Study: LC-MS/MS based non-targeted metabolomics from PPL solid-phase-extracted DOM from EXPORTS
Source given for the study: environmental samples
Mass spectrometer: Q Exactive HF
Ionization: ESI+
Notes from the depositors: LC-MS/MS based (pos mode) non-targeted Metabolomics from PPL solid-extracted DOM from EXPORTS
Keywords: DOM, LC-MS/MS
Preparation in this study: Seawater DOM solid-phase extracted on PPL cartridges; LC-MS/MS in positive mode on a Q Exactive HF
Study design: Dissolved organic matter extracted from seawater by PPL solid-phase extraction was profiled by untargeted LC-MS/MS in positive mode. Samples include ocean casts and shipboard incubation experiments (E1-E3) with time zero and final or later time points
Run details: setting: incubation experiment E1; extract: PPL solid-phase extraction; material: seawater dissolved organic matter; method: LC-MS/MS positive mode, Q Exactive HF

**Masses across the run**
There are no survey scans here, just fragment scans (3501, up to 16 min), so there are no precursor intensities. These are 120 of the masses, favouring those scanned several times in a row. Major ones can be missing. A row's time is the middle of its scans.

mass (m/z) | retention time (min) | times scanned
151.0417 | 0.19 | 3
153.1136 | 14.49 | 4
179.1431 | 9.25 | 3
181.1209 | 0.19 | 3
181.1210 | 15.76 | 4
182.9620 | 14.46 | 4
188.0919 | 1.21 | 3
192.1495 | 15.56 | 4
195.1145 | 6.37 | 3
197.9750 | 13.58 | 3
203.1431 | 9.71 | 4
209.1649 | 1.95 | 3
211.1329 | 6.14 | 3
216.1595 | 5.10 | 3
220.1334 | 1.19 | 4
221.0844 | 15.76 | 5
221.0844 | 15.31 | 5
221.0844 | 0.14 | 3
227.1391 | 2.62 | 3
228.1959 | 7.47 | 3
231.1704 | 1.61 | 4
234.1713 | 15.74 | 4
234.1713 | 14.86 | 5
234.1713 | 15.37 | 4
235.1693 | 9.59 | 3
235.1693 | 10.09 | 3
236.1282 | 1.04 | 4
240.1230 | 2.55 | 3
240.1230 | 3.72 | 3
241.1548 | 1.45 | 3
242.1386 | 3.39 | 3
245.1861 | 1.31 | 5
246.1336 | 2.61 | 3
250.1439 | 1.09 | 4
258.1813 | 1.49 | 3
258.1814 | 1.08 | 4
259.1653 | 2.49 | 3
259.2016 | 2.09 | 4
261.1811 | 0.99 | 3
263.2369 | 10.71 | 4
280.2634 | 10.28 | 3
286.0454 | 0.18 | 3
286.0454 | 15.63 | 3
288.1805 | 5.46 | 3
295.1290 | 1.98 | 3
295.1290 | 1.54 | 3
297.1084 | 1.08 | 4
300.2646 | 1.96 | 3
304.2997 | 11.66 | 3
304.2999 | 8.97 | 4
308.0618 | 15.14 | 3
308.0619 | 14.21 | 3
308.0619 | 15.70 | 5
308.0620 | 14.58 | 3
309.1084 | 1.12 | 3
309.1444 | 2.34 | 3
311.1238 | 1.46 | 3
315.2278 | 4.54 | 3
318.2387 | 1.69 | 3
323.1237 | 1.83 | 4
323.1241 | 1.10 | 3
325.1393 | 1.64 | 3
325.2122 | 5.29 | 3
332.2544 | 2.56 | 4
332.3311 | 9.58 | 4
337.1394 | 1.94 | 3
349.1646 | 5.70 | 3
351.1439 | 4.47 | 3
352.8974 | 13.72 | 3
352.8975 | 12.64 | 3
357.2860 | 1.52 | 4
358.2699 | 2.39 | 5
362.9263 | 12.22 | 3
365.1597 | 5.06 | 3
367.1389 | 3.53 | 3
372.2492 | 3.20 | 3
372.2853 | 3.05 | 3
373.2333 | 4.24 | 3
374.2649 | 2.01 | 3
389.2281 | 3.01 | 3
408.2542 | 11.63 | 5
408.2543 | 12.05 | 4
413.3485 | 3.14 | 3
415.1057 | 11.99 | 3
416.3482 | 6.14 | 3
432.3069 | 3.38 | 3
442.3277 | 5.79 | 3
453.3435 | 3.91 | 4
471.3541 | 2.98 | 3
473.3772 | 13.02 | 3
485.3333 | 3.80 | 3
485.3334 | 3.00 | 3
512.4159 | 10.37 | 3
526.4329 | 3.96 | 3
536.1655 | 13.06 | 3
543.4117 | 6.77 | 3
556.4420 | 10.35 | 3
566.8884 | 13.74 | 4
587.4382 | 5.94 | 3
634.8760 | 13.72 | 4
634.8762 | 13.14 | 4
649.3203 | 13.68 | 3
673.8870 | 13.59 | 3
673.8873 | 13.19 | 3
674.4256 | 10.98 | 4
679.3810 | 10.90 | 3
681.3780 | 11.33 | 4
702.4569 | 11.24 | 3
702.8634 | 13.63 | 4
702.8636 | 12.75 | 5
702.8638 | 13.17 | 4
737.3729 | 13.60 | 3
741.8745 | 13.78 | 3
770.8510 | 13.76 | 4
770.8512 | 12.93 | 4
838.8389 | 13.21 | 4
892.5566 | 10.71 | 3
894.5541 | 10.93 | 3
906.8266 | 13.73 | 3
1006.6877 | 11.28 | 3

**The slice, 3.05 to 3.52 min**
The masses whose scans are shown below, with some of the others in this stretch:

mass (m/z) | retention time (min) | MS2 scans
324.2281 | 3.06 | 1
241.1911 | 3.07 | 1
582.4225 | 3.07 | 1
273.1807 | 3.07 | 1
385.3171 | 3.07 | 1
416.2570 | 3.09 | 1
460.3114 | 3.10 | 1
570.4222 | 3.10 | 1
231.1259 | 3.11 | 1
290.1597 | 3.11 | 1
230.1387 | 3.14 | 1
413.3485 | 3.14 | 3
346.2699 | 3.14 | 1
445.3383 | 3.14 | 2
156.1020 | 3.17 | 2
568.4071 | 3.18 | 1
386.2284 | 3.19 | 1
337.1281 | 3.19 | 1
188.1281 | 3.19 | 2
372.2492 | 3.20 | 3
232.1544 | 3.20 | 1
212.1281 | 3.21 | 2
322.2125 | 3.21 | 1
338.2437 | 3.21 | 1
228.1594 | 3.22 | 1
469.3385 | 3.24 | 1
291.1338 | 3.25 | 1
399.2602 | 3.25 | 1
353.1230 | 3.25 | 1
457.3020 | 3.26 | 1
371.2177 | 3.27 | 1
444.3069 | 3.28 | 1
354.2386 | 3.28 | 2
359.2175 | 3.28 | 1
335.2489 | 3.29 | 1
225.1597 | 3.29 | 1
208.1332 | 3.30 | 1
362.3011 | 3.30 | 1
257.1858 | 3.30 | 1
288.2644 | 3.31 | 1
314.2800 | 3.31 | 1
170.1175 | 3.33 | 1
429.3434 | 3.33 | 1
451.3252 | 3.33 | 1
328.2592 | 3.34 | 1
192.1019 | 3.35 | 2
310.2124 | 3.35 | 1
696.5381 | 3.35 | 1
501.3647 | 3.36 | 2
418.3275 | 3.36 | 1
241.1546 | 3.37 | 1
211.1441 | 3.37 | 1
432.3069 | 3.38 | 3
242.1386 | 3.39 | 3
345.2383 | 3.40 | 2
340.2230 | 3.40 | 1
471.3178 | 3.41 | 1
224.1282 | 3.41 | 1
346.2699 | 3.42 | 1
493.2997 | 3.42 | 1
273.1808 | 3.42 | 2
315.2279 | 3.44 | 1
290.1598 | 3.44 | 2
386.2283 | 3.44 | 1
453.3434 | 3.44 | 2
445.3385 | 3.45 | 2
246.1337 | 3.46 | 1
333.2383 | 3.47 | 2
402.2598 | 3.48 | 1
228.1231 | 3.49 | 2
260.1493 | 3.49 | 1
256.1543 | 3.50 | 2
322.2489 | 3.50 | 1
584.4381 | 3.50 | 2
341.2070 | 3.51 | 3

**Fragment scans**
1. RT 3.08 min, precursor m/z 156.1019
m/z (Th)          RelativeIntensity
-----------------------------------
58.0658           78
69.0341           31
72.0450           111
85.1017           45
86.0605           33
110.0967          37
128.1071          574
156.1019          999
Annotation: Ion formula C8H14NO2+; adduct and structure open. (p = 1.00).
Annotated peaks:
58.0658 = C3H8N+
69.0341 = C4H5O+
72.0450 = C3H6NO+
85.1017 = C6H13+
86.0605 = C4H8NO+
110.0967 = C7H12N+
128.1071 = C7H14NO+
156.1019 = C8H14NO2+ precursor

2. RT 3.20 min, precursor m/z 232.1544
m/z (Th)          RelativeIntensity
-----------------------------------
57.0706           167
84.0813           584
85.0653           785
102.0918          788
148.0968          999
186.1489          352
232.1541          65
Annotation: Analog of Thr-C5:0 (CCCCC(=O)NC(C(=O)O)C(C)O); mass difference +28.0313, +C2H4. Likely C11H21NO4, observed as [M+H]+. The formula is firmer than the structure.
Annotated peaks:
57.0706 = C4H9+
84.0813 = C5H10N+
85.0653 = C5H9O+
102.0918 = C5H12NO+
148.0968 = C6H14NO3+
232.1541 = C11H22NO4+ precursor

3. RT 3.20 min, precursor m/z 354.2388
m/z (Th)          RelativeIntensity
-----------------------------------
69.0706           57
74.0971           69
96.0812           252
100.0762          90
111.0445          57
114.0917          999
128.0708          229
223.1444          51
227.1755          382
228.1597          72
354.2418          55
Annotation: Ion formula C18H32N3O4+; adduct and structure open. (p = 0.95).
Annotated peaks:
69.0706 = C5H9+
74.0971 = C4H12N+
96.0812 = C6H10N+
100.0762 = C5H10NO+
111.0445 = C6H7O2+
114.0917 = C6H12NO+
128.0708 = C6H10NO2+
223.1444 = C12H19N2O2+
227.1755 = C12H23N2O2+
228.1597 = C12H22NO3+
354.2418 = C18H32N3O4+ precursor

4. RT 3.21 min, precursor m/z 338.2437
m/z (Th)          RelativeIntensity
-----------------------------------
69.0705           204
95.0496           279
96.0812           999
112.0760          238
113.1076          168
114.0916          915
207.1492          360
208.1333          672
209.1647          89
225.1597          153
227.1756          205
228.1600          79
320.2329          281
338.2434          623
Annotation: Ion formula C18H32N3O3+; adduct and structure open. (p = 1.00).
Annotated peaks:
69.0705 = C5H9+
95.0496 = C6H7O+
96.0812 = C6H10N+
112.0760 = C6H10NO+
113.1076 = C6H13N2+
114.0916 = C6H12NO+
207.1492 = C12H19N2O+
208.1333 = C12H18NO2+
209.1647 = C12H21N2O+
225.1597 = C12H21N2O2+
227.1756 = C12H23N2O2+
228.1600 = C12H22NO3+
338.2434 = C18H32N3O3+ precursor

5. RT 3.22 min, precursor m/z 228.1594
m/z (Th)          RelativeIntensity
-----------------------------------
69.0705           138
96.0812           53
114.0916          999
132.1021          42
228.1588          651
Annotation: Ion formula C12H22NO3+; adduct and structure open. (p = 1.00).
Annotated peaks:
69.0705 = C5H9+
96.0812 = C6H10N+
114.0916 = C6H12NO+
132.1021 = C6H14NO2+
228.1588 = C12H22NO3+ precursor

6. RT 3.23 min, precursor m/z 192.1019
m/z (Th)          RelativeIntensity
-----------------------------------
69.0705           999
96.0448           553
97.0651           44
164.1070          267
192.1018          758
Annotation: Ion formula C11H14NO2+; adduct and structure open. (p = 0.99).
Annotated peaks:
69.0705 = C5H9+
96.0448 = C5H6NO+
97.0651 = C6H9O+
164.1070 = C10H14NO+
192.1018 = C11H14NO2+ precursor

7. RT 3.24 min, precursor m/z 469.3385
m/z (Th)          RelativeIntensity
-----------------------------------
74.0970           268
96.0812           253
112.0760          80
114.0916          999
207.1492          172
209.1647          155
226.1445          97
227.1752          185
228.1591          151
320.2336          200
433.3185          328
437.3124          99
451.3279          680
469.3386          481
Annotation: C24H45N4O5+; most likely C24H44N4O5 as [M+H]+. No structure assigned. (p = 0.87).
Annotated peaks:
74.0970 = C4H12N+
96.0812 = C6H10N+
112.0760 = C6H10NO+
114.0916 = C6H12NO+
207.1492 = C12H19N2O+
209.1647 = C12H21N2O+
226.1445 = C12H20NO3+
227.1752 = C12H23N2O2+
320.2336 = C18H30N3O2+
433.3185 = C24H41N4O3+
437.3124 = C23H41N4O4+
451.3279 = C24H43N4O4+
469.3386 = C24H45N4O5+ precursor
Candidates for C24H44N4O5 [M+H]+, with the chance of each:
O=C1CCCCCNC(=O)CCCCCNC(=O)CCCC(O)CNC(=O)CCCCCN1 (in silico): 0.11
O=C1CCCCCNC(=O)CCCCCNC(=O)CCC(O)CCNC(=O)CCCCCN1 (in silico): 0.03
other: 0.86

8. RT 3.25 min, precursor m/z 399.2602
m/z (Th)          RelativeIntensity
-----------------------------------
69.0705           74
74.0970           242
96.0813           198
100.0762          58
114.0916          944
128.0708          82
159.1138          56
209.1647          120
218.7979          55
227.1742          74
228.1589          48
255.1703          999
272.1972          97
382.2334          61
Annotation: Ion formula C19H35N4O5+; adduct and structure open. (p = 0.93).
Annotated peaks:
69.0705 = C5H9+
74.0970 = C4H12N+
96.0813 = C6H10N+
100.0762 = C5H10NO+
114.0916 = C6H12NO+
128.0708 = C6H10NO2+
159.1138 = C7H15N2O2+
209.1647 = C12H21N2O+
255.1703 = C13H23N2O3+
272.1972 = C13H26N3O3+

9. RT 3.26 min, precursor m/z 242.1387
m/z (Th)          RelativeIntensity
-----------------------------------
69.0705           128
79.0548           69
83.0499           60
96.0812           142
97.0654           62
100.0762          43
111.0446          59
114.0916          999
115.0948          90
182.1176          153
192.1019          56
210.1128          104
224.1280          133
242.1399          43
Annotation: Ion formula C12H20NO4+; adduct and structure open. (p = 1.00).
Annotated peaks:
69.0705 = C5H9+
79.0548 = C6H7+
83.0499 = C5H7O+
96.0812 = C6H10N+
97.0654 = C6H9O+
100.0762 = C5H10NO+
111.0446 = C6H7O2+
114.0916 = C6H12NO+
182.1176 = C10H16NO2+
192.1019 = C11H14NO2+
210.1128 = C11H16NO3+
224.1280 = C12H18NO3+
242.1399 = C12H20NO4+ precursor

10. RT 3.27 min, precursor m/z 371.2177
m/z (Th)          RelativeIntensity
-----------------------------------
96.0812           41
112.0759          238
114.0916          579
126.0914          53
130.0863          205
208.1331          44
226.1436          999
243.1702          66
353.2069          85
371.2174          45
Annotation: Ion formula C18H31N2O6+; adduct and structure open. (p = 0.99).
Annotated peaks:
96.0812 = C6H10N+
112.0759 = C6H10NO+
114.0916 = C6H12NO+
126.0914 = C7H12NO+
130.0863 = C6H12NO2+
208.1331 = C12H18NO2+
226.1436 = C12H20NO3+
243.1702 = C12H23N2O3+
371.2174 = C18H31N2O6+ precursor

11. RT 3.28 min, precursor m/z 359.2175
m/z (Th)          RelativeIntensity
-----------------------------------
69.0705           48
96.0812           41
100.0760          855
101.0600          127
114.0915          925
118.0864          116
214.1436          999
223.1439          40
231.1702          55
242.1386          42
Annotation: C17H31N2O6+; most likely C17H30N2O6 as [M+H]+. No structure assigned. (p = 1.00).
Annotated peaks:
69.0705 = C5H9+
96.0812 = C6H10N+
100.0760 = C5H10NO+
101.0600 = C5H9O2+
114.0915 = C6H12NO+
118.0864 = C5H12NO2+
214.1436 = C11H20NO3+
223.1439 = C12H19N2O2+
231.1702 = C11H23N2O3+
242.1386 = C12H20NO4+
Candidates for C17H30N2O6 [M+H]+, with the chance of each:
O=C(O)CCCCNC(=O)CCCCCNC(=O)CCCCC(=O)O (in silico): 0.17
other: 0.83

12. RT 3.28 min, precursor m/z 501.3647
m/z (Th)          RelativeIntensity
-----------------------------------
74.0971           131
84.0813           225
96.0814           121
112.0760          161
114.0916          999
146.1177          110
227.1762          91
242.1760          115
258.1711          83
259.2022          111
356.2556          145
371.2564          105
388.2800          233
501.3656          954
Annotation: C25H49N4O6+; most likely C25H48N4O6 as [M+H]+. No structure assigned. (p = 0.98).
Annotated peaks:
74.0971 = C4H12N+
84.0813 = C5H10N+
96.0814 = C6H10N+
112.0760 = C6H10NO+
114.0916 = C6H12NO+
146.1177 = C7H16NO2+
227.1762 = C12H23N2O2+
242.1760 = C13H24NO3+
258.1711 = C13H24NO4+
259.2022 = C13H27N2O3+
356.2556 = C18H34N3O4+
501.3656 = C25H49N4O6+ precursor

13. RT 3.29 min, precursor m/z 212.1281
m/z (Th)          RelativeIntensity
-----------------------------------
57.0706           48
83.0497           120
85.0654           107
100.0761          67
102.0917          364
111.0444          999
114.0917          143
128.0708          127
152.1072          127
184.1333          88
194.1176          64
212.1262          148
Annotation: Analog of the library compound (CC(=O)NCCCCNCc1ccc(CO)o1); mass difference -29.0265, -CH3N. Ion C11H18NO3+, neutral C11H17NO3. The formula is firmer than the structure.
Annotated peaks:
83.0497 = C5H7O+
85.0654 = C5H9O+
102.0917 = C5H12NO+
111.0444 = C6H7O2+
114.0917 = C6H12NO+
152.1072 = C9H14NO+
194.1176 = C11H16NO2+
212.1262 = C11H18NO3+ precursor

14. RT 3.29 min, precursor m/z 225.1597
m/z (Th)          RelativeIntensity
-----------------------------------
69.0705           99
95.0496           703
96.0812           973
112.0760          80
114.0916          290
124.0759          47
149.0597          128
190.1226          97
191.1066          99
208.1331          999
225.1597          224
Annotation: Ion formula C12H21N2O2+; adduct and structure open. (p = 0.99).
Annotated peaks:
69.0705 = C5H9+
95.0496 = C6H7O+
96.0812 = C6H10N+
112.0760 = C6H10NO+
114.0916 = C6H12NO+
124.0759 = C7H10NO+
190.1226 = C12H16NO+
208.1331 = C12H18NO2+
225.1597 = C12H21N2O2+ precursor

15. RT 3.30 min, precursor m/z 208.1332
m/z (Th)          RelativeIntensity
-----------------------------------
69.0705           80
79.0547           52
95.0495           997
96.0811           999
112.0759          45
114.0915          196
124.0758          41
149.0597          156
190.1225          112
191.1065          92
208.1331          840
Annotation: Ion formula C12H18NO2+; adduct and structure open. (p = 0.99).
Annotated peaks:
69.0705 = C5H9+
79.0547 = C6H7+
95.0495 = C6H7O+
96.0811 = C6H10N+
112.0759 = C6H10NO+
114.0915 = C6H12NO+
124.0758 = C7H10NO+
149.0597 = C9H9O2+
190.1225 = C12H16NO+
191.1065 = C12H15O2+
208.1331 = C12H18NO2+ precursor

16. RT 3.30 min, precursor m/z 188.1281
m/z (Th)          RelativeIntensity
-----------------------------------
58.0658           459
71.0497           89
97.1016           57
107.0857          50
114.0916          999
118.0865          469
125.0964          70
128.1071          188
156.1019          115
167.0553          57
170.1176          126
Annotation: Ion formula C9H18NO3+; adduct and structure open. (p = 1.00).
Annotated peaks:
58.0658 = C3H8N+
71.0497 = C4H7O+
97.1016 = C7H13+
107.0857 = C8H11+
114.0916 = C6H12NO+
118.0865 = C5H12NO2+
125.0964 = C8H13O+
128.1071 = C7H14NO+
156.1019 = C8H14NO2+
170.1176 = C9H16NO2+

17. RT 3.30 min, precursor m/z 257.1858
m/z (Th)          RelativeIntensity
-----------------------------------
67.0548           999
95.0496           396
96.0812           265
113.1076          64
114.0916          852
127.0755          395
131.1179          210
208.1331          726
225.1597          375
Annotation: C13H25N2O3+; most likely C13H24N2O3 as [M+H]+. No structure assigned. (p = 0.88).
Annotated peaks:
67.0548 = C5H7+
95.0496 = C6H7O+
96.0812 = C6H10N+
113.1076 = C6H13N2+
114.0916 = C6H12NO+
127.0755 = C7H11O2+
131.1179 = C6H15N2O+
208.1331 = C12H18NO2+
225.1597 = C12H21N2O2+

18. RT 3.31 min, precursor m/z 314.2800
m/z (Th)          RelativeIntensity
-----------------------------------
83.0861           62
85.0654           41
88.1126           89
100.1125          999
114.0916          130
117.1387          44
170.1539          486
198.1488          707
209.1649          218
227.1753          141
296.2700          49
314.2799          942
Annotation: C17H36N3O2+; most likely C17H35N3O2 as [M+H]+. No structure assigned. (p = 0.98).
Annotated peaks:
83.0861 = C6H11+
85.0654 = C5H9O+
88.1126 = C5H14N+
100.1125 = C6H14N+
114.0916 = C6H12NO+
117.1387 = C6H17N2+
170.1539 = C10H20NO+
198.1488 = C11H20NO2+
227.1753 = C12H23N2O2+
296.2700 = C17H34N3O+
314.2799 = C17H36N3O2+ precursor
Candidates for C17H35N3O2 [M+H]+, with the chance of each:
CCCCCNC(=O)CCCCC(=O)NCCCCCCN (in silico): 0.20
other: 0.80

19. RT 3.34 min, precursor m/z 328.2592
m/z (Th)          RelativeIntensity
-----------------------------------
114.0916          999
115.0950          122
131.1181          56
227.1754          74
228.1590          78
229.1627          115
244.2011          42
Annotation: C17H34N3O3+; most likely C17H33N3O3 as [M+H]+. No structure assigned. (p = 0.91). Likely class: Fatty Acyls.
Annotated peaks:
114.0916 = C6H12NO+
131.1181 = C6H15N2O+
227.1754 = C12H23N2O2+
228.1590 = C12H22NO3+
Candidates for C17H33N3O3 [M+H]+, with the chance of each:
CCCCC(=O)NCCCCCC(=O)NCCCCCC(N)=O (in silico): 0.15
other: 0.85

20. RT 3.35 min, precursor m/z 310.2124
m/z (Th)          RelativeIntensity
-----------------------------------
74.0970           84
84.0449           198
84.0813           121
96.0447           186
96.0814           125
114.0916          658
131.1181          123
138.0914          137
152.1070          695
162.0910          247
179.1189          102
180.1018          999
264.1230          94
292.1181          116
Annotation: Ion formula C16H28N3O3+; adduct and structure open. (p = 0.99).
Annotated peaks:
74.0970 = C4H12N+
84.0449 = C4H6NO+
84.0813 = C5H10N+
96.0447 = C5H6NO+
96.0814 = C6H10N+
114.0916 = C6H12NO+
131.1181 = C6H15N2O+
138.0914 = C8H12NO+
152.1070 = C9H14NO+
162.0910 = C10H12NO+
179.1189 = C10H15N2O+
180.1018 = C10H14NO2+

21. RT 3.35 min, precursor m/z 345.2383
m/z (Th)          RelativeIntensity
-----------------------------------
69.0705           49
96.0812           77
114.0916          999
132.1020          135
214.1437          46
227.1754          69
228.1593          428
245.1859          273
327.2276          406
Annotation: C17H33N2O5+; most likely C17H32N2O5 as [M+H]+. No structure assigned. (p = 1.00).
Annotated peaks:
69.0705 = C5H9+
96.0812 = C6H10N+
114.0916 = C6H12NO+
132.1020 = C6H14NO2+
214.1437 = C11H20NO3+
227.1754 = C12H23N2O2+
228.1593 = C12H22NO3+
245.1859 = C12H25N2O3+

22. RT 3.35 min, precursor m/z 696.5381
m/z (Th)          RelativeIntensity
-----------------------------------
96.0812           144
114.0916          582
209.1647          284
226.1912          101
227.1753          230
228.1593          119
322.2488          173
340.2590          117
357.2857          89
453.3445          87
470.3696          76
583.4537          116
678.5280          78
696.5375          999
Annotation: C36H70N7O6+; most likely C36H69N7O6 as [M+H]+. No structure assigned. (p = 0.93).
Annotated peaks:
96.0812 = C6H10N+
114.0916 = C6H12NO+
209.1647 = C12H21N2O+
226.1912 = C12H24N3O+
227.1753 = C12H23N2O2+
228.1593 = C12H22NO3+
322.2488 = C18H32N3O2+
340.2590 = C16H32N6O2+•
453.3445 = C24H45N4O4+
678.5280 = C36H68N7O5+
696.5375 = C36H70N7O6+ precursor
Candidates, with the chance of each:
NCCCCCC(=O)NCCCCCC(=O)NCCCCCC(=O)NCCCCCC(=O)NCCCCCC(=O)NCCCCCC(N)=O as [M+H]+ (in silico): 0.19
O=C1CCCCCNC(=O)CCCCCNC(=O)CCCCCNC(=O)CCCCCNC(=O)CCCCCNC(=O)CCCCCN1 as [M+NH4]+: 0.03
other: 0.78

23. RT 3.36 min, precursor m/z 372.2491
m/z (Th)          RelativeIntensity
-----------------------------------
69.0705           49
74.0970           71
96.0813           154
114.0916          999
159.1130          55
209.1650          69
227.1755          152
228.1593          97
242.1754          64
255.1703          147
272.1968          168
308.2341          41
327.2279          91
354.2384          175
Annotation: C18H34N3O5+; most likely C18H33N3O5 as [M+H]+. No structure assigned. (p = 0.75).
Annotated peaks:
69.0705 = C5H9+
74.0970 = C4H12N+
96.0813 = C6H10N+
114.0916 = C6H12NO+
159.1130 = C7H15N2O2+
209.1650 = C12H21N2O+
227.1755 = C12H23N2O2+
228.1593 = C12H22NO3+
242.1754 = C13H24NO3+
255.1703 = C13H23N2O3+
272.1968 = C13H26N3O3+
308.2341 = C17H30N3O2+
327.2279 = C17H31N2O4+
Candidates for C18H33N3O5 [M+H]+, with the chance of each:
NC(=O)CCCCCNC(=O)CCCCCNC(=O)CCCCC(=O)O (in silico): 0.12
CC(=O)CCC(NC(=O)CCCCCNC(=O)CCCCCN)C(=O)O (in silico): 0.03
other: 0.85

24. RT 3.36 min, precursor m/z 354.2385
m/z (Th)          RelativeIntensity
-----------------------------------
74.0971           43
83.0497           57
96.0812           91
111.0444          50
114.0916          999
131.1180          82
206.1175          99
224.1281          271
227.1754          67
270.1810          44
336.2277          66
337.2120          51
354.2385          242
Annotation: Ion formula C18H32N3O4+; adduct and structure open. (p = 0.99).
Annotated peaks:
74.0971 = C4H12N+
83.0497 = C5H7O+
96.0812 = C6H10N+
111.0444 = C6H7O2+
114.0916 = C6H12NO+
131.1180 = C6H15N2O+
206.1175 = C12H16NO2+
224.1281 = C12H18NO3+
227.1754 = C12H23N2O2+
270.1810 = C13H24N3O3+
354.2385 = C18H32N3O4+ precursor

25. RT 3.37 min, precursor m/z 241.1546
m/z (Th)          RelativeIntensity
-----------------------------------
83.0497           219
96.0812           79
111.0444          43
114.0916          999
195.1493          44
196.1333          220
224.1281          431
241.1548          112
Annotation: Ion formula C12H21N2O3+; adduct and structure open. (p = 1.00).
Annotated peaks:
83.0497 = C5H7O+
96.0812 = C6H10N+
111.0444 = C6H7O2+
114.0916 = C6H12NO+
195.1493 = C11H19N2O+
196.1333 = C11H18NO2+
224.1281 = C12H18NO3+
241.1548 = C12H21N2O3+ precursor
Candidates for C12H20N2O3 [M+H]+, with the chance of each:
O=C1CCCCC(=O)NC(=O)CCCCCN1 (in silico): 0.13
other: 0.87

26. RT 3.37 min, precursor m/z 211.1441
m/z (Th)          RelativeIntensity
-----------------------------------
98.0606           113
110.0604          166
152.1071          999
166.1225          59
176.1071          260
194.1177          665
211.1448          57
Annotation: Ion formula C11H19N2O2+; adduct and structure open. (p = 1.00).
Annotated peaks:
98.0606 = C5H8NO+
110.0604 = C6H8NO+
152.1071 = C9H14NO+
166.1225 = C10H16NO+
176.1071 = C11H14NO+
194.1177 = C11H16NO2+
211.1448 = C11H19N2O2+ precursor

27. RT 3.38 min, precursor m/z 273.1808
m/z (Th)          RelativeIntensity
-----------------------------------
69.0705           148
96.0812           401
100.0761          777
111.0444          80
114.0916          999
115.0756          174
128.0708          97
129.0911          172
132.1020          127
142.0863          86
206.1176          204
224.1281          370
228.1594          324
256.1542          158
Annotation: Ion formula C13H25N2O4+; adduct and structure open. (p = 1.00).
Annotated peaks:
69.0705 = C5H9+
96.0812 = C6H10N+
100.0761 = C5H10NO+
111.0444 = C6H7O2+
114.0916 = C6H12NO+
115.0756 = C6H11O2+
128.0708 = C6H10NO2+
129.0911 = C7H13O2+
132.1020 = C6H14NO2+
142.0863 = C7H12NO2+
206.1176 = C12H16NO2+
224.1281 = C12H18NO3+
228.1594 = C12H22NO3+
256.1542 = C13H22NO4+

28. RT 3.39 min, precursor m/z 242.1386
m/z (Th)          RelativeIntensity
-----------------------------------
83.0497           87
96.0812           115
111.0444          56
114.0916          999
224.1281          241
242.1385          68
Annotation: Ion formula C12H20NO4+; adduct and structure open. (p = 1.00). Likely class: Fatty Acyls.
Annotated peaks:
83.0497 = C5H7O+
96.0812 = C6H10N+
111.0444 = C6H7O2+
114.0916 = C6H12NO+
224.1281 = C12H18NO3+
242.1385 = C12H20NO4+ precursor

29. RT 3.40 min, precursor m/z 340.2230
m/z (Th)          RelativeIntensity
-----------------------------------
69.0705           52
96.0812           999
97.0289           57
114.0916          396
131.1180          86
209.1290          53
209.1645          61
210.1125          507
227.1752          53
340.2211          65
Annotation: Ion formula C17H30N3O4+; adduct and structure open. (p = 0.96).
Annotated peaks:
69.0705 = C5H9+
96.0812 = C6H10N+
97.0289 = C5H5O2+
114.0916 = C6H12NO+
131.1180 = C6H15N2O+
209.1290 = C11H17N2O2+
209.1645 = C12H21N2O+
210.1125 = C11H16NO3+
227.1752 = C12H23N2O2+
340.2211 = C17H30N3O4+ precursor

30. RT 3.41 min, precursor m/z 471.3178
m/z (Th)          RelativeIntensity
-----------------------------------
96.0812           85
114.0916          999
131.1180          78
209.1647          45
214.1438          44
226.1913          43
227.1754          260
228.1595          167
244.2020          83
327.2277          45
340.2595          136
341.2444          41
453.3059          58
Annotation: C23H43N4O6+; most likely C23H42N4O6 as [M+H]+. No structure assigned. (p = 0.90).
Annotated peaks:
96.0812 = C6H10N+
114.0916 = C6H12NO+
131.1180 = C6H15N2O+
209.1647 = C12H21N2O+
214.1438 = C11H20NO3+
226.1913 = C12H24N3O+
227.1754 = C12H23N2O2+
228.1595 = C12H22NO3+
244.2020 = C12H26N3O2+
327.2277 = C17H31N2O4+
340.2595 = C18H34N3O3+
341.2444 = C18H33N2O4+
Candidates for C23H42N4O6 [M+H]+, with the chance of each:
NC(=O)CCCCCNC(=O)CCCCCNC(=O)CCCCCNC(=O)CCCC(=O)O (in silico): 0.10
other: 0.90

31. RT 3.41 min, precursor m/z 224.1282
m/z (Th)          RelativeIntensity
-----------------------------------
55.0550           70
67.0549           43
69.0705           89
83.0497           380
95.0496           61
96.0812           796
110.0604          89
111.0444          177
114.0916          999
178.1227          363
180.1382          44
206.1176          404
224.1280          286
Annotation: Ion formula C12H18NO3+; adduct and structure open. (p = 1.00).
Annotated peaks:
55.0550 = C4H7+
67.0549 = C5H7+
69.0705 = C5H9+
83.0497 = C5H7O+
95.0496 = C6H7O+
96.0812 = C6H10N+
110.0604 = C6H8NO+
111.0444 = C6H7O2+
114.0916 = C6H12NO+
178.1227 = C11H16NO+
180.1382 = C11H18NO+
206.1176 = C12H16NO2+
224.1280 = C12H18NO3+ precursor

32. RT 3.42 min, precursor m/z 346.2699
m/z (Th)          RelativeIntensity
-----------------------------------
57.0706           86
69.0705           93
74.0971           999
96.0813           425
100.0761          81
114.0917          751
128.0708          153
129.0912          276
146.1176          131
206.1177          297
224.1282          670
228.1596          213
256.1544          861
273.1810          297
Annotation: Ion formula C17H36N3O4+; adduct and structure open. Another ion of the same compound would help confirm this. (p = 0.93).
Annotated peaks:
57.0706 = C4H9+
69.0705 = C5H9+
74.0971 = C4H12N+
96.0813 = C6H10N+
100.0761 = C5H10NO+
114.0917 = C6H12NO+
128.0708 = C6H10NO2+
129.0912 = C7H13O2+
146.1176 = C7H16NO2+
228.1596 = C12H22NO3+
273.1810 = C13H25N2O4+

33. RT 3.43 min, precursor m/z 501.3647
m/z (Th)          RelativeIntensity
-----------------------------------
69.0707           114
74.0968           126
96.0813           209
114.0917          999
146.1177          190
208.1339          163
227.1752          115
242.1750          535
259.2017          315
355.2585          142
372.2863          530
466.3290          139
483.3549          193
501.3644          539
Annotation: C25H49N4O6+; most likely C25H48N4O6 as [M+H]+. No structure assigned. (p = 0.99). Likely class: Carboxylic acids and derivatives.
Annotated peaks:
69.0707 = C5H9+
74.0968 = C4H12N+
96.0813 = C6H10N+
114.0917 = C6H12NO+
146.1177 = C7H16NO2+
208.1339 = C12H18NO2+
227.1752 = C12H23N2O2+
242.1750 = C13H24NO3+
259.2017 = C13H27N2O3+
372.2863 = C19H38N3O4+
466.3290 = C25H44N3O5+
483.3549 = C25H47N4O5+
501.3644 = C25H49N4O6+ precursor

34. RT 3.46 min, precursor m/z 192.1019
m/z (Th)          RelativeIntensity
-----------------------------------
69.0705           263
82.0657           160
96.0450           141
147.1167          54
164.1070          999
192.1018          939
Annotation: Ion formula C11H14NO2+; adduct and structure open. (p = 1.00).
Annotated peaks:
69.0705 = C5H9+
82.0657 = C5H8N+
96.0450 = C5H6NO+
164.1070 = C10H14NO+
192.1018 = C11H14NO2+ precursor

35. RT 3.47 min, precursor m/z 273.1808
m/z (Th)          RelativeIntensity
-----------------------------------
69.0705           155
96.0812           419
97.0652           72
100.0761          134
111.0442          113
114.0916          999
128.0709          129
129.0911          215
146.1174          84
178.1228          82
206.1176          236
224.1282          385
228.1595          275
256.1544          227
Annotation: Ion formula C13H25N2O4+; adduct and structure open. (p = 1.00). Likely class: Fatty Acyls.
Annotated peaks:
69.0705 = C5H9+
96.0812 = C6H10N+
97.0652 = C6H9O+
100.0761 = C5H10NO+
111.0442 = C6H7O2+
114.0916 = C6H12NO+
128.0709 = C6H10NO2+
129.0911 = C7H13O2+
146.1174 = C7H16NO2+
178.1228 = C11H16NO+
206.1176 = C12H16NO2+
224.1282 = C12H18NO3+
228.1595 = C12H22NO3+
256.1544 = C13H22NO4+

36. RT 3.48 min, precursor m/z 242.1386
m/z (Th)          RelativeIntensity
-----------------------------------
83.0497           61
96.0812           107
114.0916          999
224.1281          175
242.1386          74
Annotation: Ion formula C12H20NO4+; adduct and structure open. (p = 1.00).
Annotated peaks:
83.0497 = C5H7O+
96.0812 = C6H10N+
114.0916 = C6H12NO+
224.1281 = C12H18NO3+
242.1386 = C12H20NO4+ precursor

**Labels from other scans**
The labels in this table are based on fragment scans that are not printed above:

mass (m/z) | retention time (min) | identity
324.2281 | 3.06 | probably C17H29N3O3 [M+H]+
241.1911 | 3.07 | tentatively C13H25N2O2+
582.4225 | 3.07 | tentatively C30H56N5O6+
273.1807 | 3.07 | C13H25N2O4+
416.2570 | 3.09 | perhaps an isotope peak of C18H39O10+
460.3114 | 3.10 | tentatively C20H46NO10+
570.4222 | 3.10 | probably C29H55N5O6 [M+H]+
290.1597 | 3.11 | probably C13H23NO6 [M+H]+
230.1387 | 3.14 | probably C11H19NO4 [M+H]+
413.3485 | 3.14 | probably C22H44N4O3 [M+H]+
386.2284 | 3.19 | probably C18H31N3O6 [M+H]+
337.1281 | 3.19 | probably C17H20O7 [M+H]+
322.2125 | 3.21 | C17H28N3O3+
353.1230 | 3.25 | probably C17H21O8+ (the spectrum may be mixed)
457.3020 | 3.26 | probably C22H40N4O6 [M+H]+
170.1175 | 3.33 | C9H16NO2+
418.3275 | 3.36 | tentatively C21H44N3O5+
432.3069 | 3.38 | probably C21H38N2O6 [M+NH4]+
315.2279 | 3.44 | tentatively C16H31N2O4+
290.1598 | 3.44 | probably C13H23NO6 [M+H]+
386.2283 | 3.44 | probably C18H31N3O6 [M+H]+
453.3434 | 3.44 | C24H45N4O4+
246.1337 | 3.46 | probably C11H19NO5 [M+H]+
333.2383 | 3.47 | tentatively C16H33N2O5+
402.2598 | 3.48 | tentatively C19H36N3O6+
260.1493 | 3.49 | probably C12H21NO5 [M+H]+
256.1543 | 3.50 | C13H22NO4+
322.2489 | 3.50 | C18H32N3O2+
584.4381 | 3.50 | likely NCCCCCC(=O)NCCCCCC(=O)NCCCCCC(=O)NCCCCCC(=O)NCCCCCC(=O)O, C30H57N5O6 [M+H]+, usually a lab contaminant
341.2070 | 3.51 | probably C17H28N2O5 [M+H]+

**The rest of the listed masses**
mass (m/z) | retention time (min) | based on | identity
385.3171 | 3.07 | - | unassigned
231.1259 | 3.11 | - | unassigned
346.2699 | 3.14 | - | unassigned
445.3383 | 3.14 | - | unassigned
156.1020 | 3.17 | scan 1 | C8H14NO2+
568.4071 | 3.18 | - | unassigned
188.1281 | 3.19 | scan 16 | C9H18NO3+
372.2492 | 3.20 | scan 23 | probably C18H33N3O5 [M+H]+
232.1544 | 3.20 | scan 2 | probably C11H21NO4 [M+H]+
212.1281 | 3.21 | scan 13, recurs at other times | C11H18NO3+ (perhaps background, or a peak's tail)
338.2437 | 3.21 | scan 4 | C18H32N3O3+
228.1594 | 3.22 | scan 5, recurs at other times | C12H22NO3+ (perhaps background, or a peak's tail)
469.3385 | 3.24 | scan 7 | probably C24H44N4O5 [M+H]+
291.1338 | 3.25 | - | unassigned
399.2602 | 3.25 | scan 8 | C19H35N4O5+
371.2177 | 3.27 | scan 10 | C18H31N2O6+
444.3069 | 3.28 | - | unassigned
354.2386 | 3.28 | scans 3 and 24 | C18H32N3O4+
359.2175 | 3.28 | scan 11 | probably C17H30N2O6 [M+H]+
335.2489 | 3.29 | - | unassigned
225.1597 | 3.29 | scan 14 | C12H21N2O2+
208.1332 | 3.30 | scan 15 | C12H18NO2+
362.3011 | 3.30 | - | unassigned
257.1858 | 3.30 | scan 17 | probably C13H24N2O3 [M+H]+
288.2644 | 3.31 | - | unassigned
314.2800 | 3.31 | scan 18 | probably C17H35N3O2 [M+H]+
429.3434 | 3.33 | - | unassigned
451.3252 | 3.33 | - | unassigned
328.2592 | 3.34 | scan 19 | probably C17H33N3O3 [M+H]+
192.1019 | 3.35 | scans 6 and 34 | C11H14NO2+
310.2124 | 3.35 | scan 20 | C16H28N3O3+
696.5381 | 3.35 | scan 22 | probably C36H69N7O6 [M+H]+
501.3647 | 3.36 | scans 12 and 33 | probably C25H48N4O6 [M+H]+
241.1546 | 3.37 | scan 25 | C12H21N2O3+
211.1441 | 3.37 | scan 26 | C11H19N2O2+
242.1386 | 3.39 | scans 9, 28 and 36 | C12H20NO4+
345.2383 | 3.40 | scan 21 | probably C17H32N2O5 [M+H]+
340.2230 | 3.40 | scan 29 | C17H30N3O4+
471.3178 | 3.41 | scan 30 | probably C23H42N4O6 [M+H]+
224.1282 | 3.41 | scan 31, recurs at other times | C12H18NO3+ (perhaps background, or a peak's tail)
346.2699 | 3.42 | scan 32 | probably C17H36N3O4+
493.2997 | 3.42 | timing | probably [M+Na]+ of the molecule that gives 471.3178 (C23H42N4O6)
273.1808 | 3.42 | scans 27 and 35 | C13H25N2O4+
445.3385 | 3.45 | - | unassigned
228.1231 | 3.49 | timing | probably [M+H-H2O]+ of the molecule that gives 246.1337 (C11H19NO5)

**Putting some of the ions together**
- At 3.41 min, 2 masses probably come from one molecule, C23H42N4O6: 471.3178 [M+H]+ and 493.2997 [M+Na]+.
- At 3.46 min, 2 masses probably come from one molecule, C11H19NO5: 246.1337 [M+H]+ and 228.1231 [M+H-H2O]+.